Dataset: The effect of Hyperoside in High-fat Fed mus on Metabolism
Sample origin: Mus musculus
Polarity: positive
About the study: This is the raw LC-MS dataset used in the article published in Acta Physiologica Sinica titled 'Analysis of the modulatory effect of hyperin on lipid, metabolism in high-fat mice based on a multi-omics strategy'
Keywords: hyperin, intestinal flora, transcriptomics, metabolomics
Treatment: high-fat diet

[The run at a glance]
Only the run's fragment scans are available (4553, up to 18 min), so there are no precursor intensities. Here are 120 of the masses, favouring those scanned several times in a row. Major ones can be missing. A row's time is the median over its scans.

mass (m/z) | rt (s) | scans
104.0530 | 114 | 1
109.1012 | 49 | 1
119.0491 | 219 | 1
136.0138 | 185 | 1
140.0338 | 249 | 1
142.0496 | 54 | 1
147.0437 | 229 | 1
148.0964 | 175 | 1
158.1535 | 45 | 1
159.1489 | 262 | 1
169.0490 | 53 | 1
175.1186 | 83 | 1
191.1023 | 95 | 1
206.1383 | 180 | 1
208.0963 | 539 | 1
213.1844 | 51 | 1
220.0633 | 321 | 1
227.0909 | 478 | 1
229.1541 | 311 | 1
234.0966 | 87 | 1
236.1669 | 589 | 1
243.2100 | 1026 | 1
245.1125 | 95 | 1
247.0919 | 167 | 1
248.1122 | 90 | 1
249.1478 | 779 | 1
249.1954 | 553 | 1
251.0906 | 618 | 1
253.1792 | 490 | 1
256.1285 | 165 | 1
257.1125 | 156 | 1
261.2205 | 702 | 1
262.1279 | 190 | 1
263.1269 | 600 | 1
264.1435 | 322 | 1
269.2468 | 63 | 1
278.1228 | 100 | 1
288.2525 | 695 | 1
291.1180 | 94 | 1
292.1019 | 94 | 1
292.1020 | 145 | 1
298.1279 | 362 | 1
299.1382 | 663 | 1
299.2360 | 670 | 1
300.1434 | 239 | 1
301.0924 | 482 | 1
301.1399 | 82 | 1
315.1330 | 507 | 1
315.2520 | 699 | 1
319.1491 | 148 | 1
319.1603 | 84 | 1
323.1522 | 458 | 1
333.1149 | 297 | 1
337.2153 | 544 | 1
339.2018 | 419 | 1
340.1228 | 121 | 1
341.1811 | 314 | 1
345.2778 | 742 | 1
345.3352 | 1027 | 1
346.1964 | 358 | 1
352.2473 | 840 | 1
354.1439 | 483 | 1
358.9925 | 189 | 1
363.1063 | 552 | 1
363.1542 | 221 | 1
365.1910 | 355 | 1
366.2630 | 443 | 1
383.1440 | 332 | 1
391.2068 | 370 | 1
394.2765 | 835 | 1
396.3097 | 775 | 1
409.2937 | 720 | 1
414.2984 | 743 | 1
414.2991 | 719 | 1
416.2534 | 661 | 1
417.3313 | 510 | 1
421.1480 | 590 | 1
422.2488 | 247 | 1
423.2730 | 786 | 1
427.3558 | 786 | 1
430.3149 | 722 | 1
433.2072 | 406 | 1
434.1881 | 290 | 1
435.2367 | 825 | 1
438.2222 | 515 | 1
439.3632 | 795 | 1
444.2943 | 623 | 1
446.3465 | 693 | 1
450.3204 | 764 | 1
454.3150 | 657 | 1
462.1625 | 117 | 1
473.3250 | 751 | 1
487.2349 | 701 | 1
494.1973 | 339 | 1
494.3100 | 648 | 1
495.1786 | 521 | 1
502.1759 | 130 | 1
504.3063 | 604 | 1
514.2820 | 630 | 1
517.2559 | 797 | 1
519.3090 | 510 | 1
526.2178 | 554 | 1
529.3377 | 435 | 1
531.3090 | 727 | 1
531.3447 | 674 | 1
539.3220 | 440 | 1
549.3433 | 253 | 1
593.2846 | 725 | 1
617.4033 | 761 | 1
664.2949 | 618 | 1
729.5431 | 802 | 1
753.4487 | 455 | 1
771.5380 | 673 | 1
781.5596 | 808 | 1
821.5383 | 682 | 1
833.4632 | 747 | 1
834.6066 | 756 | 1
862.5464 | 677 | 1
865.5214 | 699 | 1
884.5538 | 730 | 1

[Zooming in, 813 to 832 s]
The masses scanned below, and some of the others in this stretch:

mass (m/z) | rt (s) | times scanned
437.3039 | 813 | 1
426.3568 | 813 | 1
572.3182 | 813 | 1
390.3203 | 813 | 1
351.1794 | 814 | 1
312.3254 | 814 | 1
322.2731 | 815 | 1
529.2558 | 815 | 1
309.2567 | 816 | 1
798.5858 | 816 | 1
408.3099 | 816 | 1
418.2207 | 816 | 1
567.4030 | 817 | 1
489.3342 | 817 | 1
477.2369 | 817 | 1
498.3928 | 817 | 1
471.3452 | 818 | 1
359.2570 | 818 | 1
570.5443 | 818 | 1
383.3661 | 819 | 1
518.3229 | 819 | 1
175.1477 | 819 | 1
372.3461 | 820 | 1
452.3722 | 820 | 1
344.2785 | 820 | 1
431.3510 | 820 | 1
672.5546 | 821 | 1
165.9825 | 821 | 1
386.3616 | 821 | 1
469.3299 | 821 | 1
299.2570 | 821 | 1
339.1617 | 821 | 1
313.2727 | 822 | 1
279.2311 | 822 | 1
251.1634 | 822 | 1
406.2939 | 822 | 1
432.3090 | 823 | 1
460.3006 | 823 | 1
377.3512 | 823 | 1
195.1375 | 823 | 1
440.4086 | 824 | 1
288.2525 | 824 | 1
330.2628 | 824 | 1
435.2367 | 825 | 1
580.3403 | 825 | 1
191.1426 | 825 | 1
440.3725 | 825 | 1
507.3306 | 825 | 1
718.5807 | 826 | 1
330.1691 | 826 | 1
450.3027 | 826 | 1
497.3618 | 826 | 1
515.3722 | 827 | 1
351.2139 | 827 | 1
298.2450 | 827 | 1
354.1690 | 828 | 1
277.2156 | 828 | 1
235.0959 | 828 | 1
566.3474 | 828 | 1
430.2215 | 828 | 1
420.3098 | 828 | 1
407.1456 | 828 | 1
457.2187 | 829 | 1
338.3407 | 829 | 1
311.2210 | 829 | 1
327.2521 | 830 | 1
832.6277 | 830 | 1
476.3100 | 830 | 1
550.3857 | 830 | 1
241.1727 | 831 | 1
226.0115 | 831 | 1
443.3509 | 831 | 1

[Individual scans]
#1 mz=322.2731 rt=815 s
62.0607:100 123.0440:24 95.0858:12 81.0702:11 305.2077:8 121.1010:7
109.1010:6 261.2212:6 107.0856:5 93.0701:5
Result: A weak lead: NAE 18:3, C20H35NO2, [M+H]+. Estimated probability 0.95.
Peak formulas, by exact mass:
- 62.0607 C2H8NO+
- 81.0702 C6H9+
- 93.0701 C7H9+
- 95.0858 C7H11+
- 107.0856 C8H11+
- 109.1010 C8H13+
- 121.1010 C9H13+
- 123.0440 C7H7O2+
- 261.2212 C18H29O+ loss of C2H7NO

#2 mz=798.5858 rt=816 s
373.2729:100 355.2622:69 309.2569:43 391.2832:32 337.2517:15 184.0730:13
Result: [2M+NH4]+ of C24H38O4; best candidate, uncertain: 12-Ketolithocholic acid, CC(CCC(=O)O)C1CCC2C3CCC4CC(O)CCC4(C)C3CC(=O)C12C. Estimated probability 0.60. Likely class: Steroids and steroid derivatives. Another ion of the same compound would help confirm this.
Peak formulas, by exact mass:
- 309.2569 C23H33+
- 337.2517 C24H33O+
- 355.2622 C24H35O2+
- 373.2729 C24H37O3+
- 391.2832 C24H39O4+

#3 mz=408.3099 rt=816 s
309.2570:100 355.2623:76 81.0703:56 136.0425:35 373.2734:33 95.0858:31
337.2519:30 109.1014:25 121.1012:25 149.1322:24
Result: Appears at about the same time as scan 2, and together they fit one molecule, C24H38O4, as [2M+NH4]+ there and [M+NH4]+ here. [M+NH4]+ of C24H38O4; best candidate, uncertain: 12-Ketolithocholic acid, CC(CCC(=O)O)C1CCC2C3CCC4CC(O)CCC4(C)C3CC(=O)C12C. Estimated probability 0.60. Likely class: Steroids and steroid derivatives.
Peak formulas, by exact mass:
- 81.0703 C6H9+
- 95.0858 C7H11+
- 109.1014 C8H13+
- 121.1012 C9H13+
- 149.1322 C11H17+
- 309.2570 C23H33+
- 337.2519 C24H33O+
- 355.2623 C24H35O2+ loss of 2 H2O + NH3
- 373.2734 C24H37O3+ loss of H2O + NH3
Possible structures for C24H38O4 [M+NH4]+ (probability):
- 12-Ketolithocholic acid, CC(CCC(=O)O)C1CCC2C3CCC4CC(O)CCC4(C)C3CC(=O)C12C: 60%
- 3a,7k-chenodeoxy-cholic-acid, CC(CCC(=O)O)C1CCC2C3C(=O)CC4CC(O)CCC4(C)C3CCC12C: 7%
- 3beta-Hydroxy-11-oxo-5beta-cholan-24-oic Acid, CC(CCC(=O)O)C1CCC2C3CCC4CC(O)CCC4(C)C3C(=O)CC12C: 4%
- CC(CCC(=O)O)C1CCC2C3CC(=O)C4CC(O)CCC4(C)C3CCC12C: 3%
- not listed: 26%

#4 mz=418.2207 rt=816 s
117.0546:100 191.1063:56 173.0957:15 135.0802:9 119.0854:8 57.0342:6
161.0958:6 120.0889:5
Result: C23H32NO6+; most likely C23H28O6 as [M+NH4]+. No structure assigned. Estimated probability 0.98. Likely class: Benzene and substituted derivatives.
Peak formulas, by exact mass:
- 57.0342 C3H5O+
- 117.0546 C5H9O3+
- 119.0854 C9H11+
- 135.0802 C9H11O+
- 161.0958 C11H13O+
- 173.0957 C12H13O+
- 191.1063 C12H15O2+
Possible structures for C23H28O6 [M+NH4]+ (probability):
- CC(=O)OCC(O)COc1ccc(C(C)(C)c2ccc(OCC3CO3)cc2)cc1: 46%
- CC(=O)OC(CO)COc1ccc(C(C)(C)c2ccc(OCC3CO3)cc2)cc1 (in silico): 4%
- not listed: 50%

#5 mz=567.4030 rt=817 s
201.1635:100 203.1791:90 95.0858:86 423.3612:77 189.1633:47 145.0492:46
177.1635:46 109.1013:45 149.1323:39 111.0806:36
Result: Ion formula probably C36H55O5+. Estimated probability 0.84. Likely class: Prenol lipids.
Peak formulas, by exact mass:
- 95.0858 C7H11+
- 109.1013 C8H13+
- 111.0806 C7H11O+
- 145.0492 C6H9O4+
- 149.1323 C11H17+
- 177.1635 C13H21+
- 189.1633 C14H21+
- 201.1635 C15H21+
- 203.1791 C15H23+
- 423.3612 C30H47O+

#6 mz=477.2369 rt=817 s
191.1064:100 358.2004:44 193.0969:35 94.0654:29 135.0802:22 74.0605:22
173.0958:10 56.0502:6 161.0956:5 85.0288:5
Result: C28H33N2O5+; most likely C28H32N2O5 as [M+H]+. No structure assigned. Estimated probability 0.95. Likely class: Benzene and substituted derivatives.
Peak formulas, by exact mass:
- 56.0502 C3H6N+
- 74.0605 C3H8NO+
- 85.0288 C4H5O2+
- 94.0654 C6H8N+
- 135.0802 C9H11O+
- 161.0956 C11H13O+
- 173.0958 C12H13O+
- 191.1064 C12H15O2+
- 193.0969 C10H13N2O2+
- 358.2004 C21H28NO4+
Possible structures for C28H32N2O5 [M+H]+ (probability):
- CC(C)(c1ccc(OCC(O)CNC(=O)Nc2ccccc2)cc1)c1ccc(OCC2CO2)cc1 (in silico): 25%
- not listed: 75%

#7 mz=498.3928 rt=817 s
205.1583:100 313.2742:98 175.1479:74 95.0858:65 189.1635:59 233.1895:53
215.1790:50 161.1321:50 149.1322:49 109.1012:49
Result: Ion formula C32H52NO3+; adduct and structure open. Estimated probability 0.97.
Peak formulas, by exact mass:
- 95.0858 C7H11+
- 109.1012 C8H13+
- 149.1322 C11H17+
- 161.1321 C12H17+
- 175.1479 C13H19+
- 189.1635 C14H21+
- 205.1583 C14H21O+
- 215.1790 C16H23+
- 233.1895 C16H25O+
- 313.2742 C19H37O3+

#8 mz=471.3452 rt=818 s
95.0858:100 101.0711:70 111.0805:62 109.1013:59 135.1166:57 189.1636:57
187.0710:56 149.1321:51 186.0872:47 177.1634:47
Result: C30H47O4+; most likely C30H46O4 as [M+H]+. No structure assigned. Estimated probability 0.75. Likely class: Prenol lipids.
Peak formulas, by exact mass:
- 95.0858 C7H11+
- 109.1013 C8H13+
- 111.0805 C7H11O+
- 135.1166 C10H15+
- 149.1321 C11H17+
- 177.1634 C13H21+
- 189.1636 C14H21+

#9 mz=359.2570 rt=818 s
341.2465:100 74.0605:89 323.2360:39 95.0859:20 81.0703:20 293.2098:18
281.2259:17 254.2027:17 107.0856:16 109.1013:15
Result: C23H35O3+; most likely C23H38O5 as [M+H-2H2O]+. No structure assigned. Estimated probability 0.82. Likely class: Steroids and steroid derivatives.
Peak formulas, by exact mass:
- 81.0703 C6H9+
- 95.0859 C7H11+
- 107.0856 C8H11+
- 109.1013 C8H13+
- 254.2027 C19H26+•
- 281.2259 C21H29+ loss of C2H6O3
- 323.2360 C23H31O+ loss of 2 H2O
- 341.2465 C23H33O2+ loss of H2O
Possible structures (probability):
- Noravicholic acid, CC(CC(=O)O)C1C(O)CC2C3C(O)CC4CC(O)CCC4(C)C3CCC21C as [M+H-2H2O]+: 45%
- Norhyocholic acid, CC(CC(=O)O)C1CCC2C3C(O)C(O)C4CC(O)CCC4(C)C3CCC12C as [M+H-2H2O]+: 8%
- CC(CC(=O)O)C1CCC2C3CC(O)C4CC(=O)CCC4(C)C3CCC12C as [M+H-H2O]+: 7%
- Norcholic acid, CC(CC(=O)O)C1CCC2C3C(O)CC4CC(O)CCC4(C)C3CC(O)C12C as [M+H-2H2O]+: 5%
- not listed: 35%

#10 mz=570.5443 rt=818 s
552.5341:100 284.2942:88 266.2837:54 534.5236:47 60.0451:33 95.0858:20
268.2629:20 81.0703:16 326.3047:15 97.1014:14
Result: C35H72NO4+; most likely C35H71NO4 as [M+H]+. No structure assigned. Estimated probability 0.98.
Peak formulas, by exact mass:
- 60.0451 C2H6NO+
- 81.0703 C6H9+
- 95.0858 C7H11+
- 97.1014 C7H13+
- 266.2837 C18H36N+
- 268.2629 C17H34NO+
- 284.2942 C18H38NO+
- 326.3047 C20H40NO2+
- 534.5236 C35H68NO2+ loss of 2 H2O
- 552.5341 C35H70NO3+ loss of H2O

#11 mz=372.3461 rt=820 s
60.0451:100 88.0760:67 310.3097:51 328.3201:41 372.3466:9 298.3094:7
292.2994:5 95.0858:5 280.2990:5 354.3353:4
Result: Ion formula probably C22H46NO3+. Estimated probability 0.75.
Peak formulas, by exact mass:
- 60.0451 C2H6NO+
- 88.0760 C4H10NO+
- 95.0858 C7H11+
- 280.2990 C19H38N+ loss of C3H8O3
- 292.2994 C20H38N+
- 298.3094 C19H40NO+ loss of C3H6O2
- 310.3097 C20H40NO+ loss of C2H6O2
- 328.3201 C20H42NO2+ loss of C2H4O
- 354.3353 C22H44NO2+ loss of H2O
- 372.3466 C22H46NO3+ precursor

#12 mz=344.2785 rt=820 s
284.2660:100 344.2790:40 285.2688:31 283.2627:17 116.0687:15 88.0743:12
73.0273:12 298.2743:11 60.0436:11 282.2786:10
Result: Ion formula probably C19H38NO4+.

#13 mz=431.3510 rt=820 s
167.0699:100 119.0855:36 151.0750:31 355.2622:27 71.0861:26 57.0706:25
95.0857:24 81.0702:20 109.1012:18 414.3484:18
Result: Ion formula probably C28H47O3+. Estimated probability 0.57.
Peak formulas, by exact mass:
- 57.0706 C4H9+
- 71.0861 C5H11+
- 81.0702 C6H9+
- 95.0857 C7H11+
- 109.1012 C8H13+
- 119.0855 C9H11+
- 151.0750 C9H11O2+
- 167.0699 C9H11O3+
- 414.3484 C28H46O2+•
Possible structures for C28H46O3 [M+H]+ (probability):
- CC(=CCC1=C(O)C(C)=C(C)C(=O)C1=O)CCCC(C)CCCC(C)CCCC(C)C: 14%
- CC1=C(C)C2=C(CCC(C)(CCCC(C)CCCC(C)CCCC(C)C)O2)C(=O)C1=O: 13%
- not listed: 73%

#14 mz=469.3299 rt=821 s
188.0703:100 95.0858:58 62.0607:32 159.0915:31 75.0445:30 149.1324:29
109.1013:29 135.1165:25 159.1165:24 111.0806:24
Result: Small ions: 159.1165 C12H15+, 159.0915 C10H11N2+, 149.1324 C11H17+, 135.1165 C10H15+, 111.0806 C7H11O+, 109.1013 C8H13+, 95.0858 C7H11+.

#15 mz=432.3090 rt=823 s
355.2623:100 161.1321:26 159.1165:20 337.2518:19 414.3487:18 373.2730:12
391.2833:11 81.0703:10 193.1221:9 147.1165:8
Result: Ion formula C26H42NO4+; adduct and structure open. Estimated probability 0.97. Likely class: Steroids and steroid derivatives.
Peak formulas, by exact mass:
- 81.0703 C6H9+
- 147.1165 C11H15+
- 159.1165 C12H15+
- 161.1321 C12H17+
- 193.1221 C12H17O2+
- 337.2518 C24H33O+
- 355.2623 C24H35O2+ loss of C2H7NO2
- 373.2730 C24H37O3+ loss of C2H5NO
- 391.2833 C24H39O4+ loss of C2H3N

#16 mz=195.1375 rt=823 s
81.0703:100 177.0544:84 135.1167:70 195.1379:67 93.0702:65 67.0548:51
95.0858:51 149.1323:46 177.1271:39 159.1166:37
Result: Ion formula C12H19O2+; adduct and structure open. Estimated probability 1.00.
Peak formulas, by exact mass:
- 67.0548 C5H7+
- 81.0703 C6H9+
- 93.0702 C7H9+
- 95.0858 C7H11+
- 135.1167 C10H15+ loss of C2H4O2
- 149.1323 C11H17+ loss of CH2O2
- 159.1166 C12H15+ loss of 2 H2O
- 177.1271 C12H17O+ loss of H2O
- 195.1379 C12H19O2+ precursor

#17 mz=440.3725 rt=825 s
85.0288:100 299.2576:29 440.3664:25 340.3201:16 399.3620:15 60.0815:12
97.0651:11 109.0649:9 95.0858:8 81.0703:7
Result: Ion formula C26H50NO4+; adduct and structure open. Estimated probability 0.99. Likely class: Fatty Acyls.
Peak formulas, by exact mass:
- 60.0815 C3H10N+
- 81.0703 C6H9+
- 85.0288 C4H5O2+
- 95.0858 C7H11+
- 97.0651 C6H9O+
- 109.0649 C7H9O+
- 299.2576 C18H35O3+
- 340.3201 C21H42NO2+

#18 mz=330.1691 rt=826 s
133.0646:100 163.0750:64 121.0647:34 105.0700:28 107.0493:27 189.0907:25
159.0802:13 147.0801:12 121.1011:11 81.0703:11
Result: Ion formula C19H24NO4+; adduct and structure open. Estimated probability 1.00. Likely class: Benzene and substituted derivatives.
Peak formulas, by exact mass:
- 81.0703 C6H9+
- 105.0700 C8H9+
- 107.0493 C7H7O+
- 121.0647 C8H9O+
- 121.1011 C9H13+
- 133.0646 C9H9O+
- 147.0801 C10H11O+
- 159.0802 C11H11O+
- 163.0750 C10H11O2+
- 189.0907 C12H13O2+

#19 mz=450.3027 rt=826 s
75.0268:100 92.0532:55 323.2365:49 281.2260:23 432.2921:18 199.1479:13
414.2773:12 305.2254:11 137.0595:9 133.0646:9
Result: C26H44NO3S+; most likely C26H43NO3S as [M+H]+. No structure assigned. Estimated probability 0.93. Likely class: Steroids and steroid derivatives.
Peak formulas, by exact mass:
- 75.0268 C3H7S+
- 92.0532 C3H10NS+
- 133.0646 C9H9O+
- 137.0595 C8H9O2+
- 199.1479 C15H19+
- 281.2260 C21H29+
- 305.2254 C23H29+
- 323.2365 C23H31O+
- 432.2921 C26H42NO2S+ loss of H2O
Possible structures for C26H43NO3S [M+H]+ (probability):
- CSCCNC(=O)CC(C)C1CCC2C3C(O)CC4CC(=O)CCC4(C)C3CCC12C (in silico): 20%
- not listed: 80%

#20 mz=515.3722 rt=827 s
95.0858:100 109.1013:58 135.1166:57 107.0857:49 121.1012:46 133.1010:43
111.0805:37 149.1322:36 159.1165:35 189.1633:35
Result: Ion formula C32H51O5+; adduct and structure open. Estimated probability 0.97. Likely class: Prenol lipids.
Peak formulas, by exact mass:
- 95.0858 C7H11+
- 107.0857 C8H11+
- 109.1013 C8H13+
- 111.0805 C7H11O+
- 121.1012 C9H13+
- 133.1010 C10H13+
- 135.1166 C10H15+
- 149.1322 C11H17+
- 159.1165 C12H15+
- 189.1633 C14H21+

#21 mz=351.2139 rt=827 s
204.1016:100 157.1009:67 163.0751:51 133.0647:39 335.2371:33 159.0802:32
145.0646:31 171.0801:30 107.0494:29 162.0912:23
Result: Small ions: 157.1009 C12H13+, 107.0494 C7H7O+.

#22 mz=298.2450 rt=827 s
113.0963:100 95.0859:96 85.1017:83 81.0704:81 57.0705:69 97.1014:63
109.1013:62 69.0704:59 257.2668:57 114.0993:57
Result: Small ions: 97.1014 C7H13+, 95.0859 C7H11+.

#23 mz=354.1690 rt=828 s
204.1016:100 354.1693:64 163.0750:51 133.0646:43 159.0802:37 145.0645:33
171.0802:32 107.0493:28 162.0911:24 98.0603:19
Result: Ion formula C21H24NO4+; adduct and structure open. Estimated probability 0.99.
Peak formulas, by exact mass:
- 98.0603 C5H8NO+
- 107.0493 C7H7O+
- 133.0646 C9H9O+
- 145.0645 C10H9O+
- 159.0802 C11H11O+
- 162.0911 C10H12NO+
- 163.0750 C10H11O2+
- 171.0802 C12H11O+
- 204.1016 C12H14NO2+
- 354.1693 C21H24NO4+ precursor

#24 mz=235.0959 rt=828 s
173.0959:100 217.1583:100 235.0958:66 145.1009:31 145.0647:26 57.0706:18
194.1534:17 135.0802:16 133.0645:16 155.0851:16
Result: [M+H]+ of C13H14O4; best candidate, uncertain: 4-[(2-prop-2-enylphenoxy)methyl]-1,3-dioxolan-2-one, C=CCc1ccccc1OCC1COC(=O)O1. Estimated probability 0.67.
Peak formulas, by exact mass:
- 57.0706 C4H9+
- 133.0645 C9H9O+
- 135.0802 C9H11O+
- 145.0647 C10H9O+ loss of C3H6O3
- 145.1009 C11H13+ loss of C2H2O4
- 155.0851 C12H11+ loss of CH4O4
- 173.0959 C12H13O+ loss of CH2O3
- 235.0958 C13H15O4+ precursor
Possible structures for C13H14O4 [M+H]+ (probability):
- 4-[(2-prop-2-enylphenoxy)methyl]-1,3-dioxolan-2-one, C=CCc1ccccc1OCC1COC(=O)O1: 67%
- C=C(c1ccc(O)cc1)C1OC(=O)OC1(C)C: 4%
- not listed: 29%

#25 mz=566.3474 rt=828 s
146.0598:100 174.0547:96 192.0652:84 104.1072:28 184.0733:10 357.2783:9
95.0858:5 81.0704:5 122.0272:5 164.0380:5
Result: C34H48NO6+; most likely C34H47NO6 as [M+H]+. No structure assigned. Estimated probability 0.88.
Peak formulas, by exact mass:
- 81.0704 C6H9+
- 95.0858 C7H11+
- 104.1072 C5H14NO+
- 146.0598 C9H8NO+
- 174.0547 C10H8NO2+
- 192.0652 C10H10NO3+
- 357.2783 C24H37O2+
Possible structures for C34H47NO6 [M+H]+ (probability):
- CC(CCC(=O)O)C1CCC2C3C(O)CC4CC(OC(=O)CC5C(=O)Nc6ccccc65)CCC4(C)C3CCC12C (in silico): 17%
- CC(CCC(=O)O)C1CCC2C3CC(O)C4CC(OC(=O)CC5C(=O)Nc6ccccc65)CCC4(C)C3CCC12C (in silico): 5%
- not listed: 78%

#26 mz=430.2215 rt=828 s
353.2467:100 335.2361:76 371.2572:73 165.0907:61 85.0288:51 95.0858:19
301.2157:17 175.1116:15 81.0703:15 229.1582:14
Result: Small ions: 95.0858 C7H11+, 85.0288 C4H5O2+, 81.0703 C6H9+.

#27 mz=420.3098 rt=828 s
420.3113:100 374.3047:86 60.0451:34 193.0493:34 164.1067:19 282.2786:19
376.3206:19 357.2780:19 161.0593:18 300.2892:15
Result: Ion formula C25H42NO4+; adduct and structure open. Estimated probability 0.96.
Peak formulas, by exact mass:
- 60.0451 C2H6NO+
- 161.0593 C10H9O2+
- 164.1067 C10H14NO+
- 193.0493 C10H9O4+
- 282.2786 C18H36NO+
- 300.2892 C18H38NO2+
- 357.2780 C24H37O2+ loss of CH5NO2
- 374.3047 C24H40NO2+ loss of CH2O2
- 376.3206 C24H42NO2+ loss of CO2
- 420.3113 C25H42NO4+ precursor

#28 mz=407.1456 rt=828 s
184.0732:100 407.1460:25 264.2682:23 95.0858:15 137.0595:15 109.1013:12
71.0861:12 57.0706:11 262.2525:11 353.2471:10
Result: Ranked ion formulas (unconfirmed): C17H28O9P+, score 0.31; C22H24NaO6+, score 0.17. Small ions: 109.1013 C8H13+, 95.0858 C7H11+.

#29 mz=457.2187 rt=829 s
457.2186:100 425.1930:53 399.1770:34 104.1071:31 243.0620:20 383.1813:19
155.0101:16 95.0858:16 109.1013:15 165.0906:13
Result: C24H34NaO7+; most likely C24H34O7 as [M+Na]+. No structure assigned. Estimated probability 0.92.
Peak formulas, by exact mass:
- 95.0858 C7H11+
- 109.1013 C8H13+
- 165.0906 C10H13O2+
- 243.0620 C12H12NaO4+
- 399.1770 C21H28NaO6+ loss of C3H6O
- 425.1930 C23H30NaO6+ loss of CH4O
- 457.2186 C24H34NaO7+ precursor

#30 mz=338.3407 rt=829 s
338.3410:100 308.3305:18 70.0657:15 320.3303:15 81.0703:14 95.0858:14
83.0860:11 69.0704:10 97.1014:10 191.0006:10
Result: Ion formula C22H44NO+; adduct and structure open. Estimated probability 1.00.
Peak formulas, by exact mass:
- 69.0704 C5H9+
- 70.0657 C4H8N+
- 81.0703 C6H9+
- 83.0860 C6H11+
- 95.0858 C7H11+
- 97.1014 C7H13+
- 308.3305 C21H42N+ loss of CH2O
- 320.3303 C22H42N+ loss of H2O
- 338.3410 C22H44NO+ precursor

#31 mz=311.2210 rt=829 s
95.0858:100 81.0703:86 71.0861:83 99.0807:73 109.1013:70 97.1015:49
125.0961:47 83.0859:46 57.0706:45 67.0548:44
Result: Ion formula C18H31O4+; adduct and structure open. Estimated probability 1.00.
Peak formulas, by exact mass:
- 57.0706 C4H9+
- 67.0548 C5H7+
- 71.0861 C5H11+
- 81.0703 C6H9+
- 83.0859 C6H11+
- 95.0858 C7H11+
- 97.1015 C7H13+
- 99.0807 C6H11O+
- 109.1013 C8H13+
- 125.0961 C8H13O+
Possible structures for C18H30O4 [M+H]+ (probability):
- Sterebin A, CC(=O)C=CC1C(C)(O)C(O)C(O)C2C(C)(C)CCCC21C: 7%
- 12-[(Z)-1-hydroxyhex-3-enoxy]dodeca-9,11-dienoic acid, CCC=CCC(O)OC=CC=CCCCCCCCC(=O)O: 5%
- not listed: 88%

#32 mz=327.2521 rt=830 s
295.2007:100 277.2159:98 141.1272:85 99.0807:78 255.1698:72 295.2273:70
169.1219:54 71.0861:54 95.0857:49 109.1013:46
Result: C19H35O4+; most likely C19H34O4 as [M+H]+. No structure assigned. Estimated probability 0.94. Likely class: Fatty Acyls.
Peak formulas, by exact mass:
- 71.0861 C5H11+
- 95.0857 C7H11+
- 99.0807 C6H11O+
- 109.1013 C8H13+
- 141.1272 C9H17O+
- 169.1219 C10H17O2+
- 277.2159 C18H29O2+
- 295.2273 C18H31O3+ loss of CH4O
Possible structures for C19H34O4 [M+H]+ (probability):
- CCCCCC(=O)CCCC(=O)CCCCCCCC(=O)OC (in silico): 12%
- not listed: 88%

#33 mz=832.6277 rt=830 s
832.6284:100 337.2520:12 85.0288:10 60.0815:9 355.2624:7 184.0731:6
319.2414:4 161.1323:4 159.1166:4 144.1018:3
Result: Small ions: 161.1323 C12H17+, 159.1166 C12H15+, 144.1018 C7H14NO2+, 85.0288 C4H5O2+.

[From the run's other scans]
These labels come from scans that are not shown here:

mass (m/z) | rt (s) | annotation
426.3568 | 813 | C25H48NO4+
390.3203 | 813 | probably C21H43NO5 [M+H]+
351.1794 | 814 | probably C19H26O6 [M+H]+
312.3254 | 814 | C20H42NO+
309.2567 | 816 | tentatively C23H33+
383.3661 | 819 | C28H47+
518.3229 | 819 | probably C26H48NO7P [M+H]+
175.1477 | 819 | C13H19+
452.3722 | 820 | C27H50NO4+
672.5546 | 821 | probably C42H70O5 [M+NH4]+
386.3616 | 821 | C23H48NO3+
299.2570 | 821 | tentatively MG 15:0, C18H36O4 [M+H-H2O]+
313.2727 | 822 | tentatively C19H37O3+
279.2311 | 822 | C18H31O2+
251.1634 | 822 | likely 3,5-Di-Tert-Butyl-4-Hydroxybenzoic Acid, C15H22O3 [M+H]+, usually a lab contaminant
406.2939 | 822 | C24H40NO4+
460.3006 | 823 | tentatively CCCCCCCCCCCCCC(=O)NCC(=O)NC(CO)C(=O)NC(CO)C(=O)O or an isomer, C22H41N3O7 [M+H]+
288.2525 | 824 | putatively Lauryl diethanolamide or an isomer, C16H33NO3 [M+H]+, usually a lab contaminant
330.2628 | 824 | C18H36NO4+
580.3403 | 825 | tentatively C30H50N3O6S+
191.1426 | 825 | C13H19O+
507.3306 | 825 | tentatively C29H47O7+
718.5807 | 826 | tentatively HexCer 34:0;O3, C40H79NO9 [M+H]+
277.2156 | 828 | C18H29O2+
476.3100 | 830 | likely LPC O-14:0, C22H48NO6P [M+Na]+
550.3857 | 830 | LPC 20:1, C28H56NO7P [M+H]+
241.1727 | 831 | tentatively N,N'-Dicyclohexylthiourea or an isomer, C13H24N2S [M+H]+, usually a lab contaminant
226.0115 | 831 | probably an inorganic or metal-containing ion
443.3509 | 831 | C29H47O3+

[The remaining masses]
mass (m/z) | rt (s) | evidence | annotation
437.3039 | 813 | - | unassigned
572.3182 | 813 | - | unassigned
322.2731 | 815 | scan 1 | tentatively NAE 18:3, C20H35NO2 [M+H]+
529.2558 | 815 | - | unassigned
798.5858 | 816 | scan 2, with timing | probably [2M+NH4]+ of the molecule that gives 408.3099 (tentatively 12-Ketolithocholic acid)
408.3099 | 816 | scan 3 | tentatively 12-Ketolithocholic acid, C24H38O4 [M+NH4]+
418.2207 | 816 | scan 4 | probably C23H28O6 [M+NH4]+
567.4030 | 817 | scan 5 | tentatively C36H55O5+
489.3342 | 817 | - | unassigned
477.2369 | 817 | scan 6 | probably C28H32N2O5 [M+H]+
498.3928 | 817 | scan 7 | C32H52NO3+
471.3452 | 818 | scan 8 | probably C30H46O4 [M+H]+
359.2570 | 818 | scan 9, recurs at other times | probably C23H38O5 [M+H-2H2O]+ (perhaps background, or a peak's tail)
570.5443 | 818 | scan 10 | probably C35H71NO4 [M+H]+
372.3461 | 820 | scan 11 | tentatively C22H46NO3+
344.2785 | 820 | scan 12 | tentatively C19H38NO4+
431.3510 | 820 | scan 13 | tentatively C28H47O3+
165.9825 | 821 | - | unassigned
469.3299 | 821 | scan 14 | unassigned
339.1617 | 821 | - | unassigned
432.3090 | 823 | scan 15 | C26H42NO4+
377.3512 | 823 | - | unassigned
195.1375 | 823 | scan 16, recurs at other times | C12H19O2+ (perhaps background, or a peak's tail)
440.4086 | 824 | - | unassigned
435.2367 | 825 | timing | probably [M+H]+ of the molecule that gives 457.2187 (C24H34O7)
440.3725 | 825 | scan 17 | C26H50NO4+
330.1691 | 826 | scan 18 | C19H24NO4+
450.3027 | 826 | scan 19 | probably C26H43NO3S [M+H]+
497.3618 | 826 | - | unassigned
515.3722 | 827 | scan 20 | C32H51O5+
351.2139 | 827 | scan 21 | unassigned
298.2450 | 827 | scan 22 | unassigned
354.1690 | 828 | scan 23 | C21H24NO4+
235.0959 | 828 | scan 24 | tentatively 4-[(2-prop-2-enylphenoxy)methyl]-1,3-dioxolan-2-one, C13H14O4 [M+H]+
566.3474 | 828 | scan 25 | probably C34H47NO6 [M+H]+
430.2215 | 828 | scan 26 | unassigned
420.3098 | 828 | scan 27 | C25H42NO4+
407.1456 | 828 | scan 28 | unassigned
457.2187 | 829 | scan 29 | probably C24H34O7 [M+Na]+
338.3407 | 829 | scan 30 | C22H44NO+
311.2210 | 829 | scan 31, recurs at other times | C18H31O4+ (perhaps background, or a peak's tail)
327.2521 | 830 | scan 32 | probably C19H34O4 [M+H]+
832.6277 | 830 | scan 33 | unassigned

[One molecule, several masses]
- At 816 s, 2 masses probably come from one molecule, tentatively 12-Ketolithocholic acid (C24H38O4): 408.3099 [M+NH4]+ and 798.5858 [2M+NH4]+.
- At 829 s, 2 masses probably come from one molecule, C24H34O7: 457.2187 [M+Na]+ and 435.2367 [M+H]+.